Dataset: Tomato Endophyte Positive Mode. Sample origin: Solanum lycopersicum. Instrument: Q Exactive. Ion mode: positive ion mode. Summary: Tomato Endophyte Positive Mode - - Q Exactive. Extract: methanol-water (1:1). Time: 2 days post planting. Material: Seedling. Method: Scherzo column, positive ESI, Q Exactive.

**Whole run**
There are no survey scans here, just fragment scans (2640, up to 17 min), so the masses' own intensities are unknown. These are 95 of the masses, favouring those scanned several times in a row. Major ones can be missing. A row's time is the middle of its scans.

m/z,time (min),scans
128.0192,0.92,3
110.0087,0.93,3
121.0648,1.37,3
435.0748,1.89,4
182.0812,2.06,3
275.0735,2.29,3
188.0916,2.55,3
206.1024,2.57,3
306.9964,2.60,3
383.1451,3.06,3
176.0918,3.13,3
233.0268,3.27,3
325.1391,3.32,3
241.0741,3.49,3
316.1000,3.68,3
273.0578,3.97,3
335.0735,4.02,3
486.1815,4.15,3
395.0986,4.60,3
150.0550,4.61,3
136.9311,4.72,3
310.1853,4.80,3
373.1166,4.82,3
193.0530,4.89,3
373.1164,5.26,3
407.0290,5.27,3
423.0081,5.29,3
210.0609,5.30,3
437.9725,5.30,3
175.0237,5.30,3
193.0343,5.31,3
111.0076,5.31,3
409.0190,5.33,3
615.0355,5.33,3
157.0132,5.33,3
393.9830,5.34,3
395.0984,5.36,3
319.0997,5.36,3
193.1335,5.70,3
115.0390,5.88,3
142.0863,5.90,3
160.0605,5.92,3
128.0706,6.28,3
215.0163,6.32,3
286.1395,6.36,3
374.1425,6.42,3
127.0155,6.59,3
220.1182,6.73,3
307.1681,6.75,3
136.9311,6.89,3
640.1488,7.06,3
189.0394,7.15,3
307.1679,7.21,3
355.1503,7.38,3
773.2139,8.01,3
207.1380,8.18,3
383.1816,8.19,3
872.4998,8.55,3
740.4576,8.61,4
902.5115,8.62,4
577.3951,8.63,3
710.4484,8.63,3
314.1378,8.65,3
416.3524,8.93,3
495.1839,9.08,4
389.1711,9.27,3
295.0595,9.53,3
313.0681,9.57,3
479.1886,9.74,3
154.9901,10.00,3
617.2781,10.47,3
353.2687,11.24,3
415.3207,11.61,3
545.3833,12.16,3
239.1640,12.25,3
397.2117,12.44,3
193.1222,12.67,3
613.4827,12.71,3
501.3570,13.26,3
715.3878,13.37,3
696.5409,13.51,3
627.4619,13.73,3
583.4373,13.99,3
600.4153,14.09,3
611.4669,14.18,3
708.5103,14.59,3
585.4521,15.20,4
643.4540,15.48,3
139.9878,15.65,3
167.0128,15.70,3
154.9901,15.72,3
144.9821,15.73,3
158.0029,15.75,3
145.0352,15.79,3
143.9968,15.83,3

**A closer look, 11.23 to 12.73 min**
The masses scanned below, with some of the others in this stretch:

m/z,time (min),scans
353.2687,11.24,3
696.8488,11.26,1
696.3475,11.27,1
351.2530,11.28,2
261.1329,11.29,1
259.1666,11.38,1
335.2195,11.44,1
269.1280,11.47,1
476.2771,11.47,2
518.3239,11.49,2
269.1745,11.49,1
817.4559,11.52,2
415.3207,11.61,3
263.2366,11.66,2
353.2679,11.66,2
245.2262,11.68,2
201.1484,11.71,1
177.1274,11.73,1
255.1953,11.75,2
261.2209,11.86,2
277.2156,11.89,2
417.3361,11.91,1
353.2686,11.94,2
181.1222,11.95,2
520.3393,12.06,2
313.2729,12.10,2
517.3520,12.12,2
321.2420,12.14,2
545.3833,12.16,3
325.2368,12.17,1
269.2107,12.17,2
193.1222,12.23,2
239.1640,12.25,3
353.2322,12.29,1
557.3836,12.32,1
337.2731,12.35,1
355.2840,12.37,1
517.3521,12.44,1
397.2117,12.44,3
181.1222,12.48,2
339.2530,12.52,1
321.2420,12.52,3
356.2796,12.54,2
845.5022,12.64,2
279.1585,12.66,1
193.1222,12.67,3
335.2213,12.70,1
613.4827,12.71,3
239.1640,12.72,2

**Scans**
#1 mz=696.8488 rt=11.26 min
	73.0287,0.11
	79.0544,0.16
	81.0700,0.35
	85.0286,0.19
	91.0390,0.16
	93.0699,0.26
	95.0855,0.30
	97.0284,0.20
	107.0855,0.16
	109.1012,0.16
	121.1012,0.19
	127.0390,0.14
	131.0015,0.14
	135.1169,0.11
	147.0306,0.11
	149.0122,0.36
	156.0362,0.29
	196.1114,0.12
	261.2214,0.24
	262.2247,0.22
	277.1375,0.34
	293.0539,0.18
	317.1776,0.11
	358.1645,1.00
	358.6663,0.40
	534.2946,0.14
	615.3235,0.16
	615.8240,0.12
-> Low-mass fragments fit 135.1169 C10H15+, 127.0390 C6H7O3+, 121.1012 C9H13+, 109.1012 C8H13+, 107.0855 C8H11+, 97.0284 C5H5O2+, 95.0855 C7H11+, 93.0699 C7H9+, 91.0390 C3H7O3+, 85.0286 C4H5O2+, 81.0700 C6H9+, 79.0544 C6H7+, 73.0287 C3H5O2+.

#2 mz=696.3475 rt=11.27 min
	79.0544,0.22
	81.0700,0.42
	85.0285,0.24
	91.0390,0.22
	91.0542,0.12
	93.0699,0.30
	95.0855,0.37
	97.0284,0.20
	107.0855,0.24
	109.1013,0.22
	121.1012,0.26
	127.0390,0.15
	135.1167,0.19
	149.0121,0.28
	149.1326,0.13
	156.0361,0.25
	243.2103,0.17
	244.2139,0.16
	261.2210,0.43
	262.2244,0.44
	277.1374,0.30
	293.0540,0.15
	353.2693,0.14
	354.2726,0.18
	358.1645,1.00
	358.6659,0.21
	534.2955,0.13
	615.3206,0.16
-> Mass differences fit C6H10O5 to 534.2955. Low-mass fragments fit 149.1326 C11H17+, 135.1167 C10H15+, 127.0390 C6H7O3+, 121.1012 C9H13+, 109.1013 C8H13+, 107.0855 C8H11+, 97.0284 C5H5O2+, 95.0855 C7H11+, 93.0699 C7H9+, 91.0542 C7H7+, 91.0390 C3H7O3+, 85.0285 C4H5O2+, 81.0700 C6H9+, 79.0544 C6H7+.

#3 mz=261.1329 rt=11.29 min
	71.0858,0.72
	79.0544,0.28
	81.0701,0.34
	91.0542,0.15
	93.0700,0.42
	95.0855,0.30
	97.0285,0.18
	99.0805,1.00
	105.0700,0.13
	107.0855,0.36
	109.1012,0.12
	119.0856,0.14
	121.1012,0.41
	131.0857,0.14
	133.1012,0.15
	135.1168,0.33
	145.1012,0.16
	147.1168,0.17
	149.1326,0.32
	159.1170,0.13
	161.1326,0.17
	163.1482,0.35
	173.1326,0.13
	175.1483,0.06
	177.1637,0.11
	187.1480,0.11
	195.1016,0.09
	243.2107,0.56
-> Tentative composition C12H21O6+.
Peak formulas, by exact mass: 71.0858 C5H11+; 79.0544 C6H7+; 81.0701 C6H9+; 91.0542 C7H7+; 93.0700 C7H9+; 95.0855 C7H11+; 97.0285 C5H5O2+; 99.0805 C6H11O+; 105.0700 C8H9+; 107.0855 C8H11+; 109.1012 C8H13+; 119.0856 C9H11+; 121.1012 C9H13+; 131.0857 C10H11+; 133.1012 C10H13+; 135.1168 C10H15+; 145.1012 C11H13+; 147.1168 C11H15+; 149.1326 C11H17+; 195.1016 C11H15O3+

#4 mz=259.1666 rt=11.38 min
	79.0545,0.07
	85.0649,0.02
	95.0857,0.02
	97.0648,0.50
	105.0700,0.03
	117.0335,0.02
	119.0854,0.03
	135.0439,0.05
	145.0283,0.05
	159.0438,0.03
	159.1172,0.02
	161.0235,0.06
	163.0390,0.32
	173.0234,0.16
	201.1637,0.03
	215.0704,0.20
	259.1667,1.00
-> Composition C15H24NaO2+; not identified further. This ion alone may not settle the call.

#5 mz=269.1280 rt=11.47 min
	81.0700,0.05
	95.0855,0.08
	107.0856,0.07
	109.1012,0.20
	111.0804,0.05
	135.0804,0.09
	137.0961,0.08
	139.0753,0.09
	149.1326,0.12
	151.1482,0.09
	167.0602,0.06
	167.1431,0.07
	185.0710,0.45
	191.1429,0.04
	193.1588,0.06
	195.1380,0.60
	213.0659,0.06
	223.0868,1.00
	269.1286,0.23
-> Mass differences fit C2H6O to 223.0868. Low-mass fragments fit 149.1326 C11H17+, 137.0961 C9H13O+, 135.0804 C9H11O+, 109.1012 C8H13+, 107.0856 C8H11+, 95.0855 C7H11+.

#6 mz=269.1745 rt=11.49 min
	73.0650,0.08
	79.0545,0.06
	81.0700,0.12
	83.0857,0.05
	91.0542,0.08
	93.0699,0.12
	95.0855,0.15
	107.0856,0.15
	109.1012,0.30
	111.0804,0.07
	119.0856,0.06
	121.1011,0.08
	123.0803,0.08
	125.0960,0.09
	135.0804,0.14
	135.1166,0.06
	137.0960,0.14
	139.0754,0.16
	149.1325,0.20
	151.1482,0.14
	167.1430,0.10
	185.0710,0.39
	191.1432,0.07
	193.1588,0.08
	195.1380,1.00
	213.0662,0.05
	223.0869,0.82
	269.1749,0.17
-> Ion C15H25O4+, likely [M+H]+ of C15H24O4; structure open.
Peak formulas, by exact mass: 73.0650 C4H9O+; 79.0545 C6H7+; 81.0700 C6H9+; 83.0857 C6H11+; 91.0542 C7H7+; 93.0699 C7H9+; 95.0855 C7H11+; 107.0856 C8H11+; 109.1012 C8H13+; 111.0804 C7H11O+; 119.0856 C9H11+; 121.1011 C9H13+; 123.0803 C8H11O+; 125.0960 C8H13O+; 135.0804 C9H11O+; 135.1166 C10H15+; 137.0960 C9H13O+; 139.0754 C8H11O2+; 149.1325 C11H17+; 151.1482 C11H19+; 167.1430 C11H19O+; 191.1432 C13H19O+; 193.1588 C13H21O+; 195.1380 C12H19O2+; 269.1749 precursor

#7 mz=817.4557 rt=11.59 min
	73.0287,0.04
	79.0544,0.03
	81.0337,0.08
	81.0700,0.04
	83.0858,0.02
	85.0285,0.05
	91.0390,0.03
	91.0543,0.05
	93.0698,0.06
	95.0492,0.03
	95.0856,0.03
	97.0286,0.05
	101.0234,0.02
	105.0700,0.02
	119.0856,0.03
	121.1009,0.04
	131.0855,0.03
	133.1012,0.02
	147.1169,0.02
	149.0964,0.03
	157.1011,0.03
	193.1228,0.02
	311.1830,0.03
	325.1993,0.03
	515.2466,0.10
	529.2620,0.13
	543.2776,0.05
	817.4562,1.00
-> Low-mass fragments fit 157.1011 C12H13+, 149.0964 C10H13O+, 147.1169 C11H15+, 133.1012 C10H13+, 131.0855 C10H11+, 121.1009 C9H13+, 119.0856 C9H11+, 105.0700 C8H9+, 101.0234 C4H5O3+, 97.0286 C5H5O2+, 95.0856 C7H11+, 95.0492 C6H7O+, 93.0698 C7H9+, 91.0543 C7H7+, 91.0390 C3H7O3+, 85.0285 C4H5O2+, 83.0858 C6H11+, 81.0700 C6H9+, 81.0337 C5H5O+, 79.0544 C6H7+, 73.0287 C3H5O2+.

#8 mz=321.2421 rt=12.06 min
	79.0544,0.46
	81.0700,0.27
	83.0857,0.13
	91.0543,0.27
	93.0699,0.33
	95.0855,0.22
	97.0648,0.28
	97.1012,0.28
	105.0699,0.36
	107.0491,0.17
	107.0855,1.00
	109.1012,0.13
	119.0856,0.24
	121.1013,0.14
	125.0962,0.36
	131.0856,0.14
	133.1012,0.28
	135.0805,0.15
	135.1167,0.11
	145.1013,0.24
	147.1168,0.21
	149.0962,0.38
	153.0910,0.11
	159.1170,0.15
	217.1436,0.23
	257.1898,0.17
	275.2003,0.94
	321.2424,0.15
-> A weak lead: FA 18:4;O ethyl ester, C20H32O3, [M+H]+.
Peak formulas, by exact mass: 79.0544 C6H7+; 81.0700 C6H9+; 83.0857 C6H11+; 91.0543 C7H7+; 93.0699 C7H9+; 95.0855 C7H11+; 97.0648 C6H9O+; 97.1012 C7H13+; 105.0699 C8H9+; 107.0491 C7H7O+; 107.0855 C8H11+; 109.1012 C8H13+; 119.0856 C9H11+; 121.1013 C9H13+; 125.0962 C8H13O+; 131.0856 C10H11+; 133.1012 C10H13+; 135.0805 C9H11O+; 135.1167 C10H15+; 145.1013 C11H13+; 147.1168 C11H15+; 149.0962 C10H13O+; 153.0910 C9H13O2+; 159.1170 C12H15+; 257.1898 C18H25O+; 275.2003 C18H27O2+; 321.2424 precursor

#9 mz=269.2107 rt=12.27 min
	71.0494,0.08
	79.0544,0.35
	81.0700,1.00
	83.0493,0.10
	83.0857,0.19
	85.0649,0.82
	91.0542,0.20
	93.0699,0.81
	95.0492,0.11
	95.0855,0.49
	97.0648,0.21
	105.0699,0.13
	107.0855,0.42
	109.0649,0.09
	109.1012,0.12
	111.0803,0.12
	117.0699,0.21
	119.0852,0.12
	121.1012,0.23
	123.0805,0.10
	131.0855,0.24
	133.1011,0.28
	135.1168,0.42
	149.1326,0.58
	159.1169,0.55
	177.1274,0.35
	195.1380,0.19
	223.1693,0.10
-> Tentative composition C16H29O3+.
Peak formulas, by exact mass: 71.0494 C4H7O+; 79.0544 C6H7+; 81.0700 C6H9+; 83.0493 C5H7O+; 83.0857 C6H11+; 85.0649 C5H9O+; 91.0542 C7H7+; 93.0699 C7H9+; 95.0492 C6H7O+; 95.0855 C7H11+; 97.0648 C6H9O+; 105.0699 C8H9+; 107.0855 C8H11+; 109.0649 C7H9O+; 109.1012 C8H13+; 111.0803 C7H11O+; 117.0699 C9H9+; 119.0852 C9H11+; 121.1012 C9H13+; 123.0805 C8H11O+; 131.0855 C10H11+; 133.1011 C10H13+; 135.1168 C10H15+; 149.1326 C11H17+; 195.1380 C12H19O2+; 223.1693 C14H23O2+

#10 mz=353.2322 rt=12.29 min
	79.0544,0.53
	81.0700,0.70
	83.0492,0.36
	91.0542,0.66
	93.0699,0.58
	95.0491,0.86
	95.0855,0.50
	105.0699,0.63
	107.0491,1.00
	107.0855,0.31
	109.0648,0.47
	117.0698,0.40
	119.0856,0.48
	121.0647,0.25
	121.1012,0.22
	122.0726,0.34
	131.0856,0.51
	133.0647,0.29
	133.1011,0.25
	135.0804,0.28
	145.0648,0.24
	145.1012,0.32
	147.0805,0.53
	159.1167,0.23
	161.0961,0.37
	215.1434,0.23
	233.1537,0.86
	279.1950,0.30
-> Composition C20H33O5+; not identified further.
Peak formulas, by exact mass: 79.0544 C6H7+; 81.0700 C6H9+; 83.0492 C5H7O+; 91.0542 C7H7+; 93.0699 C7H9+; 95.0491 C6H7O+; 95.0855 C7H11+; 105.0699 C8H9+; 107.0491 C7H7O+; 107.0855 C8H11+; 109.0648 C7H9O+; 117.0698 C9H9+; 119.0856 C9H11+; 121.0647 C8H9O+; 121.1012 C9H13+; 122.0726 C8H10O+•; 131.0856 C10H11+; 133.0647 C9H9O+; 133.1011 C10H13+; 135.0804 C9H11O+; 145.0648 C10H9O+; 145.1012 C11H13+; 147.0805 C10H11O+; 159.1167 C12H15+; 161.0961 C11H13O+; 233.1537 C15H21O2+; 279.1950 C17H27O3+

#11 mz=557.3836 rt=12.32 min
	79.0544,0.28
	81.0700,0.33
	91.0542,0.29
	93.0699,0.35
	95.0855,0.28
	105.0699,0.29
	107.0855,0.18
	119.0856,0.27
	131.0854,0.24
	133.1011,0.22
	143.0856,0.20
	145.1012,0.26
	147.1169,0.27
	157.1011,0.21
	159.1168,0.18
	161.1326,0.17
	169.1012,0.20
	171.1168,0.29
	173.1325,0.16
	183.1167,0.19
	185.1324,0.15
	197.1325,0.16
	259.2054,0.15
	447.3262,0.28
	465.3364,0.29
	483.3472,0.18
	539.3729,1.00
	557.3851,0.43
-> Composition C34H53O6+; not identified further.
Peak formulas, by exact mass: 79.0544 C6H7+; 81.0700 C6H9+; 91.0542 C7H7+; 93.0699 C7H9+; 95.0855 C7H11+; 105.0699 C8H9+; 107.0855 C8H11+; 119.0856 C9H11+; 131.0854 C10H11+; 133.1011 C10H13+; 143.0856 C11H11+; 145.1012 C11H13+; 147.1169 C11H15+; 157.1011 C12H13+; 159.1168 C12H15+; 161.1326 C12H17+; 169.1012 C13H13+; 171.1168 C13H15+; 173.1325 C13H17+; 183.1167 C14H15+; 185.1324 C14H17+; 197.1325 C15H17+; 259.2054 C18H27O+; 447.3262 C31H43O2+; 465.3364 C31H45O3+; 483.3472 C31H47O4+; 539.3729 C34H51O5+; 557.3851 precursor

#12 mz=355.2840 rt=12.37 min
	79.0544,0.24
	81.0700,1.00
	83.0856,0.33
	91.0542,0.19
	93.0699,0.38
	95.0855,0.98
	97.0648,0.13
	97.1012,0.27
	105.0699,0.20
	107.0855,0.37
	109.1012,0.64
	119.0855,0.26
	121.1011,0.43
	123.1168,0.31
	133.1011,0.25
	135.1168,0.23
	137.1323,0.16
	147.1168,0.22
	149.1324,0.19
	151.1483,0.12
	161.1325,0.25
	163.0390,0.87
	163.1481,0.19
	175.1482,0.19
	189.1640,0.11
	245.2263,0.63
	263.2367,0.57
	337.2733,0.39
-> Composition C21H39O4+; not identified further.
Peak formulas, by exact mass: 79.0544 C6H7+; 81.0700 C6H9+; 83.0856 C6H11+; 91.0542 C7H7+; 93.0699 C7H9+; 95.0855 C7H11+; 97.0648 C6H9O+; 97.1012 C7H13+; 105.0699 C8H9+; 107.0855 C8H11+; 109.1012 C8H13+; 119.0855 C9H11+; 121.1011 C9H13+; 123.1168 C9H15+; 133.1011 C10H13+; 135.1168 C10H15+; 137.1323 C10H17+; 147.1168 C11H15+; 149.1324 C11H17+; 151.1483 C11H19+; 161.1325 C12H17+; 163.1481 C12H19+; 175.1482 C13H19+; 189.1640 C14H21+; 245.2263 C18H29+; 263.2367 C18H31O+; 337.2733 C21H37O3+

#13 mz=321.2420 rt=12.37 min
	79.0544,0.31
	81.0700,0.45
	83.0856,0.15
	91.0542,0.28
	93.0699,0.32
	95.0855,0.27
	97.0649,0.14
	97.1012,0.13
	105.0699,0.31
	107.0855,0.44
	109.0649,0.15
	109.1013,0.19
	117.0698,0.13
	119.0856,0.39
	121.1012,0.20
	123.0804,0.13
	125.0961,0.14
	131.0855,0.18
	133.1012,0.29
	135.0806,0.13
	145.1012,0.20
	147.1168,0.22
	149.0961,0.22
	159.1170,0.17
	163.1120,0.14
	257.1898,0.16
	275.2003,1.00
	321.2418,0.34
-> A weak lead: FA 18:4;O ethyl ester, C20H32O3, [M+H]+.
Peak formulas, by exact mass: 79.0544 C6H7+; 81.0700 C6H9+; 83.0856 C6H11+; 91.0542 C7H7+; 93.0699 C7H9+; 95.0855 C7H11+; 97.0649 C6H9O+; 97.1012 C7H13+; 105.0699 C8H9+; 107.0855 C8H11+; 109.0649 C7H9O+; 109.1013 C8H13+; 117.0698 C9H9+; 119.0856 C9H11+; 121.1012 C9H13+; 123.0804 C8H11O+; 125.0961 C8H13O+; 131.0855 C10H11+; 133.1012 C10H13+; 135.0806 C9H11O+; 145.1012 C11H13+; 147.1168 C11H15+; 149.0961 C10H13O+; 159.1170 C12H15+; 163.1120 C11H15O+; 257.1898 C18H25O+; 275.2003 C18H27O2+; 321.2418 precursor

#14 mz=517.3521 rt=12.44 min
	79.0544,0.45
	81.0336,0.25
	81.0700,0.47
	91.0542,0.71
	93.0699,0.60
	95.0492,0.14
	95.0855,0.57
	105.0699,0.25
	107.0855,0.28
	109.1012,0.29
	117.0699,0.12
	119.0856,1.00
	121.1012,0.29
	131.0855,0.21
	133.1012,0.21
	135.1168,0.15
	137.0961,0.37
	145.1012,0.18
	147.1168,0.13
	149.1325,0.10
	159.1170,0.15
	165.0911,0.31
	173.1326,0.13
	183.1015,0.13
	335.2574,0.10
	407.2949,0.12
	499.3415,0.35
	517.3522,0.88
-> Tentative composition C31H49O6+.
Peak formulas, by exact mass: 79.0544 C6H7+; 81.0336 C5H5O+; 81.0700 C6H9+; 91.0542 C7H7+; 93.0699 C7H9+; 95.0492 C6H7O+; 95.0855 C7H11+; 105.0699 C8H9+; 107.0855 C8H11+; 109.1012 C8H13+; 117.0699 C9H9+; 119.0856 C9H11+; 121.1012 C9H13+; 131.0855 C10H11+; 133.1012 C10H13+; 135.1168 C10H15+; 137.0961 C9H13O+; 145.1012 C11H13+; 147.1168 C11H15+; 149.1325 C11H17+; 159.1170 C12H15+; 165.0911 C10H13O2+; 173.1326 C13H17+; 183.1015 C10H15O3+; 335.2574 C21H35O3+; 407.2949 C28H39O2+; 499.3415 C31H47O5+; 517.3522 precursor

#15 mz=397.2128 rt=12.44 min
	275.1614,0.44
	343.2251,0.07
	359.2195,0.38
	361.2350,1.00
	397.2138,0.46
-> Tentative composition C20H35ClNaO4+. A better scan would help confirm this.
Peak formulas, by exact mass: 275.1614 C15H24NaO3+; 361.2350 C20H34NaO4+; 397.2138 precursor

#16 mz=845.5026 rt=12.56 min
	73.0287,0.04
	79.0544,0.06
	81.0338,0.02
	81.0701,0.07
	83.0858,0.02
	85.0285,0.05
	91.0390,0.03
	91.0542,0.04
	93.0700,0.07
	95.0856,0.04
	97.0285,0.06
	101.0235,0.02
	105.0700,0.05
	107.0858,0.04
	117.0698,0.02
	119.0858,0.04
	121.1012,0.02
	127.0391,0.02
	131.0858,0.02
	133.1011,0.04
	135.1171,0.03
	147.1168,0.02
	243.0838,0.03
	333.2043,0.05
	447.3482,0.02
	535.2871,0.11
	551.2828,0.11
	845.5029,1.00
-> Low-mass fragments fit 147.1168 C11H15+, 135.1171 C10H15+, 133.1011 C10H13+, 131.0858 C10H11+, 127.0391 C6H7O3+, 121.1012 C9H13+, 119.0858 C9H11+, 117.0698 C9H9+, 107.0858 C8H11+, 105.0700 C8H9+, 101.0235 C4H5O3+, 97.0285 C5H5O2+, 95.0856 C7H11+, 93.0700 C7H9+, 91.0542 C7H7+, 91.0390 C3H7O3+, 85.0285 C4H5O2+, 83.0858 C6H11+, 81.0701 C6H9+, 81.0338 C5H5O+, 79.0544 C6H7+, 73.0287 C3H5O2+.

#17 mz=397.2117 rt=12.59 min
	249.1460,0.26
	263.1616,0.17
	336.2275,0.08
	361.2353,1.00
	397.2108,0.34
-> Ion C20H35ClNaO4+, likely [M+Na]+ of C20H35ClO4; structure open.
Peak formulas, by exact mass: 249.1460 C13H22NaO3+; 263.1616 C14H24NaO3+; 361.2353 C20H34NaO4+; 397.2108 precursor

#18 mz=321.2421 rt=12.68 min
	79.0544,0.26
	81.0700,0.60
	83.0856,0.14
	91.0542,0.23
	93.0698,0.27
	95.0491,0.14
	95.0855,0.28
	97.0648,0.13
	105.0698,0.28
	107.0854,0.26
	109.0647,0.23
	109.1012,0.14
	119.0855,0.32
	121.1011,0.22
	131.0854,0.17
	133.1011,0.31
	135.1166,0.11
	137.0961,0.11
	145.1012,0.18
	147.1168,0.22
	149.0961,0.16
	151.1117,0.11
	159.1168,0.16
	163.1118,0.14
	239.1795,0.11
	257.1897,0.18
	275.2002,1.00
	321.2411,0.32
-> A weak lead: FA 18:4;O ethyl ester, C20H32O3, [M+H]+.
Peak formulas, by exact mass: 79.0544 C6H7+; 81.0700 C6H9+; 83.0856 C6H11+; 91.0542 C7H7+; 93.0698 C7H9+; 95.0491 C6H7O+; 95.0855 C7H11+; 97.0648 C6H9O+; 105.0698 C8H9+; 107.0854 C8H11+; 109.0647 C7H9O+; 109.1012 C8H13+; 119.0855 C9H11+; 121.1011 C9H13+; 131.0854 C10H11+; 133.1011 C10H13+; 135.1166 C10H15+; 137.0961 C9H13O+; 145.1012 C11H13+; 147.1168 C11H15+; 149.0961 C10H13O+; 151.1117 C10H15O+; 159.1168 C12H15+; 163.1118 C11H15O+; 239.1795 C18H23+; 257.1897 C18H25O+; 275.2002 C18H27O2+; 321.2411 precursor

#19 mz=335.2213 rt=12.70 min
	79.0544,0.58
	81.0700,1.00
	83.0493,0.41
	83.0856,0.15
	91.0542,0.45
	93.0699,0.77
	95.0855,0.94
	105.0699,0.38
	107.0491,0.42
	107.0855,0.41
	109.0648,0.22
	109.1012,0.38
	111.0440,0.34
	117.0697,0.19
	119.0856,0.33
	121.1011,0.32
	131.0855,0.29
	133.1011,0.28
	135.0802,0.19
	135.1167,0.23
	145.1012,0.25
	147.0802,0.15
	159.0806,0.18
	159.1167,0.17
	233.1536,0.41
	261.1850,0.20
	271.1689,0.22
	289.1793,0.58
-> Ion C18H32NaO4+, likely [M+Na]+ of C18H32O4; structure open.
Peak formulas, by exact mass: 79.0544 C6H7+; 81.0700 C6H9+; 83.0493 C5H7O+; 83.0856 C6H11+; 91.0542 C7H7+; 93.0699 C7H9+; 95.0855 C7H11+; 105.0699 C8H9+; 107.0491 C7H7O+; 107.0855 C8H11+; 109.0648 C7H9O+; 109.1012 C8H13+; 111.0440 C6H7O2+; 117.0697 C9H9+; 119.0856 C9H11+; 121.1011 C9H13+; 131.0855 C10H11+; 133.1011 C10H13+; 135.0802 C9H11O+; 135.1167 C10H15+; 145.1012 C11H13+; 147.0802 C10H11O+; 159.0806 C11H11O+; 159.1167 C12H15+; 233.1536 C15H21O2+; 261.1850 C17H25O2+

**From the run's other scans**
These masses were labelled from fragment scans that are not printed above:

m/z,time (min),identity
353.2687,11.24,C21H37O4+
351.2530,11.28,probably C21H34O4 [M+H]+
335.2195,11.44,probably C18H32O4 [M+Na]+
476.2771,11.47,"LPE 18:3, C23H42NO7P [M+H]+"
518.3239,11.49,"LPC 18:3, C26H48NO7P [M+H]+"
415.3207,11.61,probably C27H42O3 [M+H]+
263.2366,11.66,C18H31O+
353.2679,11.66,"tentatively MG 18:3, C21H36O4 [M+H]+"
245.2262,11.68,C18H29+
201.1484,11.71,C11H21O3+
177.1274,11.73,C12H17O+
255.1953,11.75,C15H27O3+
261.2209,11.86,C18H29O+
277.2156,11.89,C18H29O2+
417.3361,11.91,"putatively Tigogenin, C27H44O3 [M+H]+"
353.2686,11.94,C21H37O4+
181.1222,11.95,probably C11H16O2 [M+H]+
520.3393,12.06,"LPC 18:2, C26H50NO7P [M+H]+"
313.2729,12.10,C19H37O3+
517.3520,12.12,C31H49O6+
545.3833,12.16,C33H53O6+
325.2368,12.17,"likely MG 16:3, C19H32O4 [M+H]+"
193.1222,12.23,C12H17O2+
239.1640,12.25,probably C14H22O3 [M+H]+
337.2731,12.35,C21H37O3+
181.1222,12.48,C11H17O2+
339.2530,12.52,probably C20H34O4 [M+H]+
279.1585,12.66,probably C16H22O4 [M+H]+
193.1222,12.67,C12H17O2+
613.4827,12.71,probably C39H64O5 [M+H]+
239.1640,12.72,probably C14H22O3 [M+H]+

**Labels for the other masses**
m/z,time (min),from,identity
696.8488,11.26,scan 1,no label
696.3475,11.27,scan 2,no label
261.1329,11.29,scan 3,tentatively C12H21O6+
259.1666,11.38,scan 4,probably C15H24NaO2+
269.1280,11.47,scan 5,no label
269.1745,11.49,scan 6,probably C15H24O4 [M+H]+
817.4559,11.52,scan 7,no label
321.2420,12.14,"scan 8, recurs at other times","tentatively FA 18:4;O ethyl ester, C20H32O3 [M+H]+ (perhaps background, or a peak's tail)"
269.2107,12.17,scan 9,tentatively C16H29O3+
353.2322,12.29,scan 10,C20H33O5+
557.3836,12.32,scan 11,C34H53O6+
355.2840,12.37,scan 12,C21H39O4+
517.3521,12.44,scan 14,tentatively C31H49O6+
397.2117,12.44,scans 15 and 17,probably C20H35ClO4 [M+Na]+
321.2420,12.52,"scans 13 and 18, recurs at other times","tentatively FA 18:4;O ethyl ester, C20H32O3 [M+H]+ (perhaps background, or a peak's tail)"
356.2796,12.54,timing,probably [M+NH4]+ of the molecule that gives 339.2530 (C20H34O4)
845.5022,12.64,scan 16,no label
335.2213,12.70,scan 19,probably C18H32O4 [M+Na]+

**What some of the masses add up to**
- At 12.52 min, 2 masses probably come from one molecule, C20H34O4: 339.2530 [M+H]+ and 356.2796 [M+NH4]+.